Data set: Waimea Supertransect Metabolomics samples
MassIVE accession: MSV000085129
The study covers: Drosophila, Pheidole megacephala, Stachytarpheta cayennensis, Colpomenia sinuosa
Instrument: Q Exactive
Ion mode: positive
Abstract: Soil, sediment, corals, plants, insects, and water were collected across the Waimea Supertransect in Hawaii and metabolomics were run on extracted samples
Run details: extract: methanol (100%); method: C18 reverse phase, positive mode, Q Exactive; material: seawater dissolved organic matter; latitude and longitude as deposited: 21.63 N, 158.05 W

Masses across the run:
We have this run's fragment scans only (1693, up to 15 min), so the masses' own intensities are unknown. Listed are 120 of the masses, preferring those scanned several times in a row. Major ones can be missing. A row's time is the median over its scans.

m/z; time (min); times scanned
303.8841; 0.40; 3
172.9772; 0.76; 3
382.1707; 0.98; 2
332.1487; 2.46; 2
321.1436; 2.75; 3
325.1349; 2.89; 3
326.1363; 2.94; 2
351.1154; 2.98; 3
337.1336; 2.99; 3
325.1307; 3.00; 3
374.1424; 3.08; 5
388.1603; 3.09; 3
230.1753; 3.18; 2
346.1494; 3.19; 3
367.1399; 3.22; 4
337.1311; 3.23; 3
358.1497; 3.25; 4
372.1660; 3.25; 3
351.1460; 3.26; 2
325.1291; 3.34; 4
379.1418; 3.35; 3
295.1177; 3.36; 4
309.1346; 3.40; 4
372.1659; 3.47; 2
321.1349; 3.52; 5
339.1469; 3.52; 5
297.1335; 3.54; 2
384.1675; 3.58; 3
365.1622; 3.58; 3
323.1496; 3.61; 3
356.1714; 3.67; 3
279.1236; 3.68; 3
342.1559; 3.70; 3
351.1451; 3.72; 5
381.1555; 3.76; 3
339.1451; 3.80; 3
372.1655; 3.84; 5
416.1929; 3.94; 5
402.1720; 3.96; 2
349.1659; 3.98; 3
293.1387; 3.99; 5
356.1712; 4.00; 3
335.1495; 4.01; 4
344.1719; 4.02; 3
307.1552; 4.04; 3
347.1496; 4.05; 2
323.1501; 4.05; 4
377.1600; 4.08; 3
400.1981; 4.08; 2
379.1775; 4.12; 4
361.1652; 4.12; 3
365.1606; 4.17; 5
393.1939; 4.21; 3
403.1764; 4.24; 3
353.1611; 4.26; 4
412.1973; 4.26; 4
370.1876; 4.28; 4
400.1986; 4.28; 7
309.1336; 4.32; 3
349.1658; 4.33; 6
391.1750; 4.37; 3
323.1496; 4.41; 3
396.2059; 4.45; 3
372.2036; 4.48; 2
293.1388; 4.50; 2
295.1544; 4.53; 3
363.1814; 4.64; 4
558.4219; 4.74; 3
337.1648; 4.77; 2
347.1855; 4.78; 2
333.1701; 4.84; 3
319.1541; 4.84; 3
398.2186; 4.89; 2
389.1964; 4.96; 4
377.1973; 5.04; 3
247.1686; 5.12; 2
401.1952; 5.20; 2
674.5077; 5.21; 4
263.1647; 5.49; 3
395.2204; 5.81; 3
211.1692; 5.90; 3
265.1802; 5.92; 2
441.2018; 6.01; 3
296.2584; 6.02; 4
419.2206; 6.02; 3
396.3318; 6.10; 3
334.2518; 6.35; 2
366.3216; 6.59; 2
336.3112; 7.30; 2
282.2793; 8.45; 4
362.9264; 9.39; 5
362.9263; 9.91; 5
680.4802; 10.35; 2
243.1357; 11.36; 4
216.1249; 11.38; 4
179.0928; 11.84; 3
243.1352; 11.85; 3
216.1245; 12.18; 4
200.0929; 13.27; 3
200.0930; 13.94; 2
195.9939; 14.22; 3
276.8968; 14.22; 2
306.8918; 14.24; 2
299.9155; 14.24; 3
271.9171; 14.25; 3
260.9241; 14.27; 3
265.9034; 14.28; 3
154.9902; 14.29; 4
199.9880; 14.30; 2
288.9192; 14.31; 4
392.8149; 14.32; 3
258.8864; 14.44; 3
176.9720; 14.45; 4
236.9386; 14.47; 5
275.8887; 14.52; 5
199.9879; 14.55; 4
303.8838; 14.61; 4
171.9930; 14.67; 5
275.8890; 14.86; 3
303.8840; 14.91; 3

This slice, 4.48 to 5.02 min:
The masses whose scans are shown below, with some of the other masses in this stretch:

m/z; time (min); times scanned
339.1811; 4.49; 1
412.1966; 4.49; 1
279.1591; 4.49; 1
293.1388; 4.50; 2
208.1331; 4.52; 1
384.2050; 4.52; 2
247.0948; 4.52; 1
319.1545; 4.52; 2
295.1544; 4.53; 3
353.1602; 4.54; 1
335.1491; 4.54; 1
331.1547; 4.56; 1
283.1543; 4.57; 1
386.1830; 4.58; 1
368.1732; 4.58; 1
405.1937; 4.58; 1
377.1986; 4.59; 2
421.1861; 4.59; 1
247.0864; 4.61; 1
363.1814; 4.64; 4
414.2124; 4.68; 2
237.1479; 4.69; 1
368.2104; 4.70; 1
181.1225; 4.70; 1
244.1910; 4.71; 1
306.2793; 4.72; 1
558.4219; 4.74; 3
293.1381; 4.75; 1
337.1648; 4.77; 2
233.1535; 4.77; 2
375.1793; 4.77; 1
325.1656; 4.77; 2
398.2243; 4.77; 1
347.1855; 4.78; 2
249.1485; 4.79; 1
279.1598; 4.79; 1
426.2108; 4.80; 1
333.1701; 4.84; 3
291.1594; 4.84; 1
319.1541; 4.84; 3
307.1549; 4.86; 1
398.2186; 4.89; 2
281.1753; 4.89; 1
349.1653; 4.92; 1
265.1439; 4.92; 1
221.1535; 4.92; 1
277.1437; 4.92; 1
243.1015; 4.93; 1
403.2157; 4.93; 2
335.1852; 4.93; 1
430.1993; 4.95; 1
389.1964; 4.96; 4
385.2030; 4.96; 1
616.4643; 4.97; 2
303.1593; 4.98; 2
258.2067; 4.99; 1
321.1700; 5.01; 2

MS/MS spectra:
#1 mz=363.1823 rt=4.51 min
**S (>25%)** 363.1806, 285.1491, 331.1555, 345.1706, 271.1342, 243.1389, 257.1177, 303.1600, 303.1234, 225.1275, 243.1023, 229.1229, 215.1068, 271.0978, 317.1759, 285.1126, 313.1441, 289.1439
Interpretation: Ion C20H27O6+, likely [M+H]+ of C20H26O6; structure open. Estimated probability 0.89.
Peaks:
  m/z 215.1068 C14H15O2+
  m/z 225.1275 C16H17O+
  m/z 229.1229 C15H17O2+
  m/z 243.1023 C15H15O3+
  m/z 243.1389 C16H19O2+
  m/z 257.1177 C16H17O3+
  m/z 271.1342 C17H19O3+ (C3H8O3 lost)
  m/z 285.1126 C17H17O4+
  m/z 285.1491 C18H21O3+ (C2H6O3 lost)
  m/z 289.1439 C17H21O4+ (C3H6O2 lost)
  m/z 303.1234 C17H19O5+ (C3H8O lost)
  m/z 303.1600 C18H23O4+ (C2H4O2 lost)
  m/z 313.1441 C19H21O4+
  m/z 317.1759 C19H25O4+ (CH2O2 lost)
  m/z 331.1555 C19H23O5+ (CH4O lost)
  m/z 345.1706 C20H25O5+ (H2O lost)
  m/z 363.1806 precursor

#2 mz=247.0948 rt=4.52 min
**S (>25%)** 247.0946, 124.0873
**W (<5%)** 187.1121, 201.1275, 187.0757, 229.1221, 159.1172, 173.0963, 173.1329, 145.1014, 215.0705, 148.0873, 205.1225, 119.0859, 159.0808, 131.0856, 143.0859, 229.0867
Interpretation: Ion C12H16NaO4+, likely [M+Na]+ of C12H16O4; structure open. Estimated probability 0.84.
Peaks:
  m/z 119.0859 C9H11+
  m/z 131.0856 C10H11+
  m/z 143.0859 C11H11+
  m/z 145.1014 C11H13+
  m/z 159.0808 C11H11O+
  m/z 173.0963 C12H13O+
  m/z 187.0757 C12H11O2+
  m/z 247.0946 precursor

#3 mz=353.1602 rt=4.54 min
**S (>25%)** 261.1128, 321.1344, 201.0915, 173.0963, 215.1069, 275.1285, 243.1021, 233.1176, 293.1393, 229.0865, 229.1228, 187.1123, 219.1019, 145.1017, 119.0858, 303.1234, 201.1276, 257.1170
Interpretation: Ion C18H25O7+, likely [M+H]+ of C18H24O7; structure open. Estimated probability 0.84.
Peaks:
  m/z 119.0858 C9H11+
  m/z 145.1017 C11H13+
  m/z 173.0963 C12H13O+
  m/z 187.1123 C13H15O+
  m/z 201.0915 C13H13O2+
  m/z 201.1276 C14H17O+
  m/z 215.1069 C14H15O2+
  m/z 219.1019 C13H15O3+
  m/z 229.1228 C15H17O2+
  m/z 233.1176 C14H17O3+
  m/z 243.1021 C15H15O3+
  m/z 257.1170 C16H17O3+
  m/z 261.1128 C15H17O4+ (C3H8O3 lost)
  m/z 275.1285 C16H19O4+ (C2H6O3 lost)
  m/z 293.1393 C16H21O5+ (C2H4O2 lost)
  m/z 303.1234 C17H19O5+
  m/z 321.1344 C17H21O6+ (CH4O lost)

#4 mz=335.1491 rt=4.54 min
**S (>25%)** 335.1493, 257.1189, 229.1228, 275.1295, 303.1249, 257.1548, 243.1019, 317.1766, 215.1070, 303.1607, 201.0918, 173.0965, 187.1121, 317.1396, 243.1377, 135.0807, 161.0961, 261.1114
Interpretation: Composition C18H23O6+; not identified further. A better scan would help confirm this. Estimated probability 0.94.
Peaks:
  m/z 135.0807 C9H11O+
  m/z 161.0961 C11H13O+
  m/z 173.0965 C12H13O+
  m/z 187.1121 C13H15O+
  m/z 201.0918 C13H13O2+
  m/z 215.1070 C14H15O2+
  m/z 229.1228 C15H17O2+
  m/z 243.1019 C15H15O3+ (C3H8O3 lost)
  m/z 243.1377 C16H19O2+ (C2H4O4 lost)
  m/z 257.1189 C16H17O3+ (C2H6O3 lost)
  m/z 257.1548 C17H21O2+ (CH2O4 lost)
  m/z 275.1295 C16H19O4+ (C2H4O2 lost)
  m/z 303.1249 C17H19O5+ (CH4O lost)
  m/z 317.1396 C18H21O5+ (H2O lost)
  m/z 335.1493 precursor

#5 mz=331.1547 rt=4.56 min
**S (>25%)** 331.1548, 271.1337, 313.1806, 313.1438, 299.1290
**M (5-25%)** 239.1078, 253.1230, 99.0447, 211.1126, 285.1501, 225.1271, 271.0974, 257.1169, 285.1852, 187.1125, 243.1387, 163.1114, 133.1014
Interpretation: Ion formula probably C19H23O5+. Estimated probability 0.79.
Peaks:
  m/z 99.0447 C5H7O2+
  m/z 133.1014 C10H13+
  m/z 163.1114 C11H15O+
  m/z 187.1125 C13H15O+
  m/z 211.1126 C15H15O+
  m/z 225.1271 C16H17O+
  m/z 239.1078 C16H15O2+ (C3H8O3 lost)
  m/z 243.1387 C16H19O2+ (C3H4O3 lost)
  m/z 253.1230 C17H17O2+ (C2H6O3 lost)
  m/z 257.1169 C16H17O3+ (C3H6O2 lost)
  m/z 271.0974 C16H15O4+ (C3H8O lost)
  m/z 271.1337 C17H19O3+ (C2H4O2 lost)
  m/z 285.1501 C18H21O3+ (CH2O2 lost)
  m/z 299.1290 C18H19O4+ (CH4O lost)
  m/z 313.1438 C19H21O4+ (H2O lost)
  m/z 331.1548 precursor

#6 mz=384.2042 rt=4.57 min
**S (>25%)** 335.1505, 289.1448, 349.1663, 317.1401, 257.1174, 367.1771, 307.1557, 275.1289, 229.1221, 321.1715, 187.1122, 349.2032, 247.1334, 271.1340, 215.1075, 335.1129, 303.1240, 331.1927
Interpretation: Reads as metal adduct ion. Estimated probability 0.76.

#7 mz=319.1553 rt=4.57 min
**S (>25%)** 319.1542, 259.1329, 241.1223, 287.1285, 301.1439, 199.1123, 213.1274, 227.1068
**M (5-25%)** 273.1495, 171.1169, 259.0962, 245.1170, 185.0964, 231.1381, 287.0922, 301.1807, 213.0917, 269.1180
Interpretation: Composition C18H23O5+; not identified further. Estimated probability 1.00.
Peaks:
  m/z 171.1169 C13H15+
  m/z 185.0964 C13H13O+
  m/z 199.1123 C14H15O+
  m/z 213.0917 C14H13O2+
  m/z 213.1274 C15H17O+
  m/z 227.1068 C15H15O2+ (C3H8O3 lost)
  m/z 231.1381 C15H19O2+ (C3H4O3 lost)
  m/z 241.1223 C16H17O2+ (C2H6O3 lost)
  m/z 245.1170 C15H17O3+ (C3H6O2 lost)
  m/z 259.0962 C15H15O4+ (C3H8O lost)
  m/z 259.1329 C16H19O3+ (C2H4O2 lost)
  m/z 269.1180 C17H17O3+
  m/z 273.1495 C17H21O3+ (CH2O2 lost)
  m/z 287.1285 C17H19O4+ (CH4O lost)
  m/z 301.1439 C18H21O4+ (H2O lost)
  m/z 319.1542 precursor

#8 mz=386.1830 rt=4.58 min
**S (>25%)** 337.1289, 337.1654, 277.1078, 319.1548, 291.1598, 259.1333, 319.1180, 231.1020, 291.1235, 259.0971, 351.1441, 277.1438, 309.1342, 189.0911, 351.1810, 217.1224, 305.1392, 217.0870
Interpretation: Ion C18H28NO8+, likely [M+NH4]+ of C18H24O8; structure open. Estimated probability 0.97.
Peaks:
  m/z 189.0911 C12H13O2+
  m/z 217.1224 C14H17O2+
  m/z 259.0971 C15H15O4+
  m/z 259.1333 C16H19O3+
  m/z 277.1078 C15H17O5+
  m/z 277.1438 C16H21O4+
  m/z 291.1235 C16H19O5+
  m/z 291.1598 C17H23O4+ (CH5NO4 lost)
  m/z 305.1392 C17H21O5+
  m/z 309.1342 C16H21O6+ (C2H7NO2 lost)
  m/z 319.1180 C17H19O6+
  m/z 337.1289 C17H21O7+
  m/z 351.1441 C18H23O7+ (H2O + NH3 lost)

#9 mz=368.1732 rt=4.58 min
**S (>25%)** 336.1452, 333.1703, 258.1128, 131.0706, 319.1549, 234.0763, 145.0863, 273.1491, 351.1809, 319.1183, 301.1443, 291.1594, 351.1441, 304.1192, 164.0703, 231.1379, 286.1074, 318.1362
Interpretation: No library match. Formula: undetermined.

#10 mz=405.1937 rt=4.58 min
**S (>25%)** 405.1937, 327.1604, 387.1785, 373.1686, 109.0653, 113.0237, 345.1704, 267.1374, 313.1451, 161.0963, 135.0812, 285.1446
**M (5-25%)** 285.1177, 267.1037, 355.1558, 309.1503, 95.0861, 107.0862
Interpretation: Ion C22H29O7+, likely [M+H]+ of C22H28O7; structure open. A better scan would help confirm this. Estimated probability 0.74.
Peaks:
  m/z 95.0861 C7H11+
  m/z 107.0862 C8H11+
  m/z 109.0653 C7H9O+
  m/z 113.0237 C5H5O3+
  m/z 135.0812 C9H11O+
  m/z 161.0963 C11H13O+
  m/z 267.1374 C18H19O2+
  m/z 309.1503 C20H21O3+
  m/z 313.1451 C19H21O4+ (C3H8O3 lost)
  m/z 327.1604 C20H23O4+ (C2H6O3 lost)
  m/z 345.1704 C20H25O5+ (C2H4O2 lost)
  m/z 355.1558 C21H23O5+
  m/z 373.1686 C21H25O6+ (CH4O lost)
  m/z 405.1937 precursor

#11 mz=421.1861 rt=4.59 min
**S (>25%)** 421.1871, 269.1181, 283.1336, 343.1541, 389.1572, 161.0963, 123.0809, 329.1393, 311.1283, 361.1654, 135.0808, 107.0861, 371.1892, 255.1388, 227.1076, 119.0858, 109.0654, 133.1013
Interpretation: Ion formula probably C22H29O8+. Estimated probability 0.82.
Peaks:
  m/z 107.0861 C8H11+
  m/z 109.0654 C7H9O+
  m/z 119.0858 C9H11+
  m/z 123.0809 C8H11O+
  m/z 133.1013 C10H13+
  m/z 135.0808 C9H11O+
  m/z 161.0963 C11H13O+
  m/z 227.1076 C15H15O2+
  m/z 255.1388 C17H19O2+
  m/z 269.1181 C17H17O3+
  m/z 283.1336 C18H19O3+
  m/z 311.1283 C19H19O4+
  m/z 329.1393 C19H21O5+ (C3H8O3 lost)
  m/z 343.1541 C20H23O5+ (C2H6O3 lost)
  m/z 361.1654 C20H25O6+ (C2H4O2 lost)
  m/z 421.1871 precursor

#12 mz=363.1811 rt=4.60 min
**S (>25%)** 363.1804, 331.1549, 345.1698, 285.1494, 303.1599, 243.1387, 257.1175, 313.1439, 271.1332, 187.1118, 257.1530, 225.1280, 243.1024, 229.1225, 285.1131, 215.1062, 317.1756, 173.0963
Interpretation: Ion C20H27O6+, likely [M+H]+ of C20H26O6; structure open. Estimated probability 0.89.
Peaks:
  m/z 173.0963 C12H13O+
  m/z 187.1118 C13H15O+
  m/z 215.1062 C14H15O2+
  m/z 225.1280 C16H17O+
  m/z 229.1225 C15H17O2+
  m/z 243.1024 C15H15O3+
  m/z 243.1387 C16H19O2+
  m/z 257.1175 C16H17O3+
  m/z 257.1530 C17H21O2+
  m/z 271.1332 C17H19O3+ (C3H8O3 lost)
  m/z 285.1131 C17H17O4+
  m/z 285.1494 C18H21O3+ (C2H6O3 lost)
  m/z 303.1599 C18H23O4+ (C2H4O2 lost)
  m/z 313.1439 C19H21O4+
  m/z 317.1756 C19H25O4+ (CH2O2 lost)
  m/z 331.1549 C19H23O5+ (CH4O lost)
  m/z 345.1698 C20H25O5+ (H2O lost)
  m/z 363.1804 precursor

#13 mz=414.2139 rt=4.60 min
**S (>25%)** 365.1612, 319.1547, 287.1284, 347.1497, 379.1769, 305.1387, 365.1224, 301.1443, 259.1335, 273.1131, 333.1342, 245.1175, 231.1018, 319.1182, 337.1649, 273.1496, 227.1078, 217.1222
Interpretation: Ion C20H32NO8+, likely [M+NH4]+ of C20H28O8; structure open. Estimated probability 0.97.
Peaks:
  m/z 217.1222 C14H17O2+
  m/z 227.1078 C15H15O2+
  m/z 273.1496 C17H21O3+
  m/z 287.1284 C17H19O4+
  m/z 301.1443 C18H21O4+
  m/z 305.1387 C17H21O5+
  m/z 319.1182 C17H19O6+
  m/z 319.1547 C18H23O5+
  m/z 333.1342 C18H21O6+
  m/z 337.1649 C18H25O6+ (C2H7NO2 lost)
  m/z 347.1497 C19H23O6+
  m/z 365.1612 C19H25O7+
  m/z 379.1769 C20H27O7+ (H2O + NH3 lost)

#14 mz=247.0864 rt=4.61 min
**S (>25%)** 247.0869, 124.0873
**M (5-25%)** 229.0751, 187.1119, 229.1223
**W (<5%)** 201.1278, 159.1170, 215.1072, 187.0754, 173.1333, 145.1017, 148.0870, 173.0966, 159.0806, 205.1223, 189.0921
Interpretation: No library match. Tentative formulas, best first: C13H17ClNaO+, score 0.09. Low-mass fragments fit 159.1170 C12H15+.

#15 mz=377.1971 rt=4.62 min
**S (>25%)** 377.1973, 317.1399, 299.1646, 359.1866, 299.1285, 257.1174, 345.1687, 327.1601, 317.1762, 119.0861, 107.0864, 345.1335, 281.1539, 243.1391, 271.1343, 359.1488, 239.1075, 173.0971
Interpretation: Ion C21H29O6+, likely [M+H]+ of C21H28O6; structure open. Estimated probability 0.86.
Peaks:
  m/z 107.0864 C8H11+
  m/z 119.0861 C9H11+
  m/z 173.0971 C12H13O+
  m/z 243.1391 C16H19O2+
  m/z 257.1174 C16H17O3+
  m/z 271.1343 C17H19O3+
  m/z 281.1539 C19H21O2+
  m/z 299.1285 C18H19O4+
  m/z 299.1646 C19H23O3+ (C2H6O3 lost)
  m/z 317.1399 C18H21O5+ (C3H8O lost)
  m/z 317.1762 C19H25O4+ (C2H4O2 lost)
  m/z 327.1601 C20H23O4+
  m/z 359.1866 C21H27O5+ (H2O lost)
  m/z 377.1973 precursor

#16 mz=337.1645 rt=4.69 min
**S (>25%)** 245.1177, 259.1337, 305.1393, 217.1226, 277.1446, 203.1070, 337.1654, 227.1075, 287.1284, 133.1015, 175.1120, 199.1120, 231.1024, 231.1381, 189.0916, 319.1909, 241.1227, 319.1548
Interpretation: Ion C18H25O6+, likely [M+H]+ of C18H24O6; structure open. Estimated probability 0.85.
Peaks:
  m/z 133.1015 C10H13+
  m/z 175.1120 C12H15O+
  m/z 189.0916 C12H13O2+
  m/z 199.1120 C14H15O+
  m/z 203.1070 C13H15O2+
  m/z 217.1226 C14H17O2+
  m/z 227.1075 C15H15O2+
  m/z 231.1024 C14H15O3+
  m/z 231.1381 C15H19O2+
  m/z 241.1227 C16H17O2+
  m/z 245.1177 C15H17O3+ (C3H8O3 lost)
  m/z 259.1337 C16H19O3+ (C2H6O3 lost)
  m/z 277.1446 C16H21O4+ (C2H4O2 lost)
  m/z 287.1284 C17H19O4+
  m/z 305.1393 C17H21O5+ (CH4O lost)
  m/z 319.1548 C18H23O5+ (H2O lost)
  m/z 337.1654 precursor

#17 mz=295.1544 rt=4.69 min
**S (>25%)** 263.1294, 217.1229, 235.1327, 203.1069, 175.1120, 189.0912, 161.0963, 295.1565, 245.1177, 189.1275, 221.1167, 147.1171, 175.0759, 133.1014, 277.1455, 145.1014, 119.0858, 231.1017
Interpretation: Ion C16H23O5+, likely [M+H]+ of C16H22O5; structure open. Estimated probability 0.87.
Peaks:
  m/z 119.0858 C9H11+
  m/z 133.1014 C10H13+
  m/z 145.1014 C11H13+
  m/z 147.1171 C11H15+
  m/z 161.0963 C11H13O+
  m/z 175.0759 C11H11O2+
  m/z 175.1120 C12H15O+
  m/z 189.0912 C12H13O2+
  m/z 189.1275 C13H17O+
  m/z 203.1069 C13H15O2+ (C3H8O3 lost)
  m/z 217.1229 C14H17O2+ (C2H6O3 lost)
  m/z 221.1167 C13H17O3+ (C3H6O2 lost)
  m/z 231.1017 C14H15O3+
  m/z 235.1327 C14H19O3+ (C2H4O2 lost)
  m/z 245.1177 C15H17O3+
  m/z 263.1294 C15H19O4+ (CH4O lost)
  m/z 277.1455 C16H21O4+ (H2O lost)
  m/z 295.1565 precursor

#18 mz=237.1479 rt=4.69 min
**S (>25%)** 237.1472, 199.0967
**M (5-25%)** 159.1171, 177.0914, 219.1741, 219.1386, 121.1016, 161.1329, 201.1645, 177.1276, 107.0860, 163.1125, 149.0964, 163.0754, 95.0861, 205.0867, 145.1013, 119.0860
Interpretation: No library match. Formula: undetermined. Mass differences fit H2O to 219.1386, C2H4O2 to 177.1276. Low-mass fragments fit 161.1329 C12H17+, 159.1171 C12H15+, 145.1013 C11H13+, 121.1016 C9H13+, 119.0860 C9H11+, 107.0860 C8H11+, 95.0861 C7H11+.

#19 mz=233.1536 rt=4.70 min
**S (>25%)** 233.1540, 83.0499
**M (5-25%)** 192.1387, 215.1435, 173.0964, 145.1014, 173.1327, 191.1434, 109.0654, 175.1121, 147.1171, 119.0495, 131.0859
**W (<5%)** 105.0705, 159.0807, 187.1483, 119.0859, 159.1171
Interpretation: Composition C15H21O2+; not identified further. Estimated probability 1.00.
Peaks:
  m/z 83.0499 C5H7O+
  m/z 105.0705 C8H9+
  m/z 109.0654 C7H9O+
  m/z 119.0495 C8H7O+
  m/z 119.0859 C9H11+
  m/z 131.0859 C10H11+
  m/z 145.1014 C11H13+ (C4H8O2 lost)
  m/z 147.1171 C11H15+ (C4H6O2 lost)
  m/z 159.0807 C11H11O+ (C4H10O lost)
  m/z 159.1171 C12H15+ (C3H6O2 lost)
  m/z 173.0964 C12H13O+ (C3H8O lost)
  m/z 173.1327 C13H17+ (C2H4O2 lost)
  m/z 175.1121 C12H15O+ (C3H6O lost)
  m/z 187.1483 C14H19+ (CH2O2 lost)
  m/z 191.1434 C13H19O+ (C2H2O lost)
  m/z 215.1435 C15H19O+ (H2O lost)
  m/z 233.1540 precursor

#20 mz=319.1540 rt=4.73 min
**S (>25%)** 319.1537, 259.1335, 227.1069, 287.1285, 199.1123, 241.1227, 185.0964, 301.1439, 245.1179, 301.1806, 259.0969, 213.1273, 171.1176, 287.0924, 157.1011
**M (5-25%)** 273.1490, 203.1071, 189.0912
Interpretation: Comes out with scan 16, and the two masses fit one molecule, C18H24O6, as [M+H]+ there and [M+H-H2O]+ here. That would make the ion C18H23O5+.
Peaks:
  m/z 157.1011 C12H13+
  m/z 171.1176 C13H15+
  m/z 185.0964 C13H13O+
  m/z 189.0912 C12H13O2+
  m/z 199.1123 C14H15O+
  m/z 203.1071 C13H15O2+
  m/z 213.1273 C15H17O+
  m/z 227.1069 C15H15O2+ (C3H8O3 lost)
  m/z 241.1227 C16H17O2+ (C2H6O3 lost)
  m/z 245.1179 C15H17O3+ (C3H6O2 lost)
  m/z 259.0969 C15H15O4+ (C3H8O lost)
  m/z 259.1335 C16H19O3+ (C2H4O2 lost)
  m/z 273.1490 C17H21O3+ (CH2O2 lost)
  m/z 287.1285 C17H19O4+ (CH4O lost)
  m/z 301.1439 C18H21O4+ (H2O lost)
  m/z 319.1537 precursor

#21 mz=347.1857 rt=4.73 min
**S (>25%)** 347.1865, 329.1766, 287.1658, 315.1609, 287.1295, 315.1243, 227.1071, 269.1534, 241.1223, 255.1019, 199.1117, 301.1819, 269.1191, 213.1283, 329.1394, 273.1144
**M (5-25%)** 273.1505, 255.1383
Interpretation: Composition C20H27O5+; not identified further. Estimated probability 1.00.
Peaks:
  m/z 199.1117 C14H15O+
  m/z 213.1283 C15H17O+
  m/z 227.1071 C15H15O2+
  m/z 241.1223 C16H17O2+
  m/z 255.1383 C17H19O2+ (C3H8O3 lost)
  m/z 269.1191 C17H17O3+
  m/z 269.1534 C18H21O2+ (C2H6O3 lost)
  m/z 273.1144 C16H17O4+ (C4H10O lost)
  m/z 273.1505 C17H21O3+ (C3H6O2 lost)
  m/z 287.1295 C17H19O4+ (C3H8O lost)
  m/z 287.1658 C18H23O3+ (C2H4O2 lost)
  m/z 301.1819 C19H25O3+ (CH2O2 lost)
  m/z 315.1609 C19H23O4+ (CH4O lost)
  m/z 329.1766 C20H25O4+ (H2O lost)
  m/z 347.1865 precursor

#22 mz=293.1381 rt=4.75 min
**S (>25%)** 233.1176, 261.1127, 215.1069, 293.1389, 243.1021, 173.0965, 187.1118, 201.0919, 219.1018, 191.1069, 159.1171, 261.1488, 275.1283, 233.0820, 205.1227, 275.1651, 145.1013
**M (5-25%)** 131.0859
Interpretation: Composition C16H21O5+; not identified further. Estimated probability 1.00.
Peaks:
  m/z 131.0859 C10H11+
  m/z 145.1013 C11H13+
  m/z 159.1171 C12H15+
  m/z 173.0965 C12H13O+
  m/z 187.1118 C13H15O+
  m/z 191.1069 C12H15O2+
  m/z 201.0919 C13H13O2+ (C3H8O3 lost)
  m/z 205.1227 C13H17O2+ (C3H4O3 lost)
  m/z 215.1069 C14H15O2+ (C2H6O3 lost)
  m/z 219.1018 C13H15O3+ (C3H6O2 lost)
  m/z 233.0820 C13H13O4+ (C3H8O lost)
  m/z 233.1176 C14H17O3+ (C2H4O2 lost)
  m/z 243.1021 C15H15O3+
  m/z 261.1127 C15H17O4+ (CH4O lost)
  m/z 275.1283 C16H19O4+ (H2O lost)
  m/z 293.1389 precursor

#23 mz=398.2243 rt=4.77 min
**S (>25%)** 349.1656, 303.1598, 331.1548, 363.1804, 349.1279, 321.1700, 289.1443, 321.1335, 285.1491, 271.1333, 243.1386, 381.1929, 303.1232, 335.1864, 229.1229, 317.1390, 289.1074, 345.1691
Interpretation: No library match. Formula: undetermined.

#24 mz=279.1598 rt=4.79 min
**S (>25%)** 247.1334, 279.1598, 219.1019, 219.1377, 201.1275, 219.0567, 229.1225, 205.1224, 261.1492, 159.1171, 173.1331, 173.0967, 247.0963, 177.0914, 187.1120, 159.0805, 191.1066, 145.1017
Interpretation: Composition C16H23O4+; not identified further. Estimated probability 1.00.
Peaks:
  m/z 145.1017 C11H13+
  m/z 159.0805 C11H11O+
  m/z 159.1171 C12H15+
  m/z 173.0967 C12H13O+
  m/z 173.1331 C13H17+
  m/z 177.0914 C11H13O2+
  m/z 187.1120 C13H15O+ (C3H8O3 lost)
  m/z 191.1066 C12H15O2+ (C4H8O2 lost)
  m/z 201.1275 C14H17O+ (C2H6O3 lost)
  m/z 205.1224 C13H17O2+ (C3H6O2 lost)
  m/z 219.1019 C13H15O3+ (C3H8O lost)
  m/z 219.1377 C14H19O2+ (C2H4O2 lost)
  m/z 229.1225 C15H17O2+
  m/z 247.1334 C15H19O3+ (CH4O lost)
  m/z 261.1492 C16H21O3+ (H2O lost)
  m/z 279.1598 precursor

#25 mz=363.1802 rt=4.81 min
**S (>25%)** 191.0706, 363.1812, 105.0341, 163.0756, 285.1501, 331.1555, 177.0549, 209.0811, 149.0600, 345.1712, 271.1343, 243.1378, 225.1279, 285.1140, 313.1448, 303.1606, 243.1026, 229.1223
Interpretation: Composition C20H27O6+; not identified further. Estimated probability 1.00.
Peaks:
  m/z 105.0341 C7H5O+
  m/z 149.0600 C9H9O2+
  m/z 163.0756 C10H11O2+
  m/z 177.0549 C10H9O3+
  m/z 191.0706 C11H11O3+
  m/z 209.0811 C11H13O4+
  m/z 225.1279 C16H17O+
  m/z 229.1223 C15H17O2+
  m/z 243.1026 C15H15O3+
  m/z 243.1378 C16H19O2+
  m/z 271.1343 C17H19O3+ (C3H8O3 lost)
  m/z 285.1140 C17H17O4+
  m/z 285.1501 C18H21O3+ (C2H6O3 lost)
  m/z 303.1606 C18H23O4+ (C2H4O2 lost)
  m/z 313.1448 C19H21O4+
  m/z 331.1555 C19H23O5+ (CH4O lost)
  m/z 345.1712 C20H25O5+ (H2O lost)
  m/z 363.1812 precursor

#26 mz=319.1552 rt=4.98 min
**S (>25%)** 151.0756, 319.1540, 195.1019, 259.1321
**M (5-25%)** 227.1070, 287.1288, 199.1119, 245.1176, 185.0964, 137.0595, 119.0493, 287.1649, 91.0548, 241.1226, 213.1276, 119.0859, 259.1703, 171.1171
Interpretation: This mass peaks at the same time as that of scan 16, and together they fit one molecule, C18H24O6, as [M+H]+ there and [M+H-H2O]+ here. Without that clue: Likely Erianin, COc1ccc(CCc2cc(OC)c(OC)c(OC)c2)cc1O or a close isomer (C18H22O5, [M+H]+). Estimated probability 0.76.
Peaks:
  m/z 91.0548 C7H7+
  m/z 119.0493 C8H7O+
  m/z 119.0859 C9H11+
  m/z 137.0595 C8H9O2+
  m/z 151.0756 C9H11O2+
  m/z 171.1171 C13H15+
  m/z 185.0964 C13H13O+
  m/z 195.1019 C11H15O3+
  m/z 199.1119 C14H15O+
  m/z 213.1276 C15H17O+
  m/z 227.1070 C15H15O2+ (C3H8O3 lost)
  m/z 241.1226 C16H17O2+ (C2H6O3 lost)
  m/z 245.1176 C15H17O3+ (C3H6O2 lost)
  m/z 287.1288 C17H19O4+ (CH4O lost)
  m/z 319.1540 precursor
Structure candidates for C18H22O5 [M+H]+, most likely first:
  Erianin, COc1ccc(CCc2cc(OC)c(OC)c(OC)c2)cc1O, p=0.12
  not listed, p=0.88

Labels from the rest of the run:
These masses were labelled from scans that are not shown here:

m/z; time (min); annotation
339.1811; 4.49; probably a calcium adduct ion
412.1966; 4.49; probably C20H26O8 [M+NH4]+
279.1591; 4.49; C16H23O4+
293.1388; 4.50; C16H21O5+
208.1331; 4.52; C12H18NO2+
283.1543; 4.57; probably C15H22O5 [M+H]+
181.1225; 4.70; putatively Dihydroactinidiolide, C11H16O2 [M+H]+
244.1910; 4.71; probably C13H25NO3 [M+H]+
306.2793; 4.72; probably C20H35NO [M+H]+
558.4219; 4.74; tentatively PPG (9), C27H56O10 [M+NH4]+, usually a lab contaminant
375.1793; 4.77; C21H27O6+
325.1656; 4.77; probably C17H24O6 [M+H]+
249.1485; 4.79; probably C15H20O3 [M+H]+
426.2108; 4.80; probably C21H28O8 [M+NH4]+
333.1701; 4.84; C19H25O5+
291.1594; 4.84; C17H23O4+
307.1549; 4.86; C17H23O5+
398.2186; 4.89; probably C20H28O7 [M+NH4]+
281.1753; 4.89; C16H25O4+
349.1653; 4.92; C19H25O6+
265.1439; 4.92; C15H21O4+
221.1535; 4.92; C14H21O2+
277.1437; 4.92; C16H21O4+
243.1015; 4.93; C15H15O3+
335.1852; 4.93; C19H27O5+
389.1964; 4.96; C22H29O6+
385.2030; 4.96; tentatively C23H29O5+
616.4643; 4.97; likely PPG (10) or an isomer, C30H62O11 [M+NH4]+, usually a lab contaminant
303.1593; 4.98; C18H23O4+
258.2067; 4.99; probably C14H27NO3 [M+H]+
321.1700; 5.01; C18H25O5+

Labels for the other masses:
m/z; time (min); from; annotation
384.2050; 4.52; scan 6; probably a metal adduct ion
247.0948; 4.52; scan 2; probably C12H16O4 [M+Na]+
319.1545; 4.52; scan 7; C18H23O5+
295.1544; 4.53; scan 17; probably C16H22O5 [M+H]+
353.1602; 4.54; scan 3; probably C18H24O7 [M+H]+
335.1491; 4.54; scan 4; probably C18H23O6+
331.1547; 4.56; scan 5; tentatively C19H23O5+
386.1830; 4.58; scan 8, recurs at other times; probably C18H24O8 [M+NH4]+ (perhaps background, or a peak's tail)
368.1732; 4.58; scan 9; unknown
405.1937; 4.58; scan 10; probably C22H28O7 [M+H]+
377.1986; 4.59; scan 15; probably C21H28O6 [M+H]+
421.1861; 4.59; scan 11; tentatively C22H29O8+
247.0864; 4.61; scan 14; unknown
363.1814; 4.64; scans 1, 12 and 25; probably C20H26O6 [M+H]+
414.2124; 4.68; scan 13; probably C20H28O8 [M+NH4]+
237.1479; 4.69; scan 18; unknown
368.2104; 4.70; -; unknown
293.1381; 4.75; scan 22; C16H21O5+
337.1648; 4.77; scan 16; probably C18H24O6 [M+H]+
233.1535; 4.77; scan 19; C15H21O2+
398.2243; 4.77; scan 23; unknown
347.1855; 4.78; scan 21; C20H27O5+
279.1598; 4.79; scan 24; C16H23O4+
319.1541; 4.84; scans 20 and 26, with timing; likely Erianin or an isomer, C18H22O5 [M+H]+, though it may just be [M+H-H2O]+ of the molecule that gives 337.1648 (C18H24O6)
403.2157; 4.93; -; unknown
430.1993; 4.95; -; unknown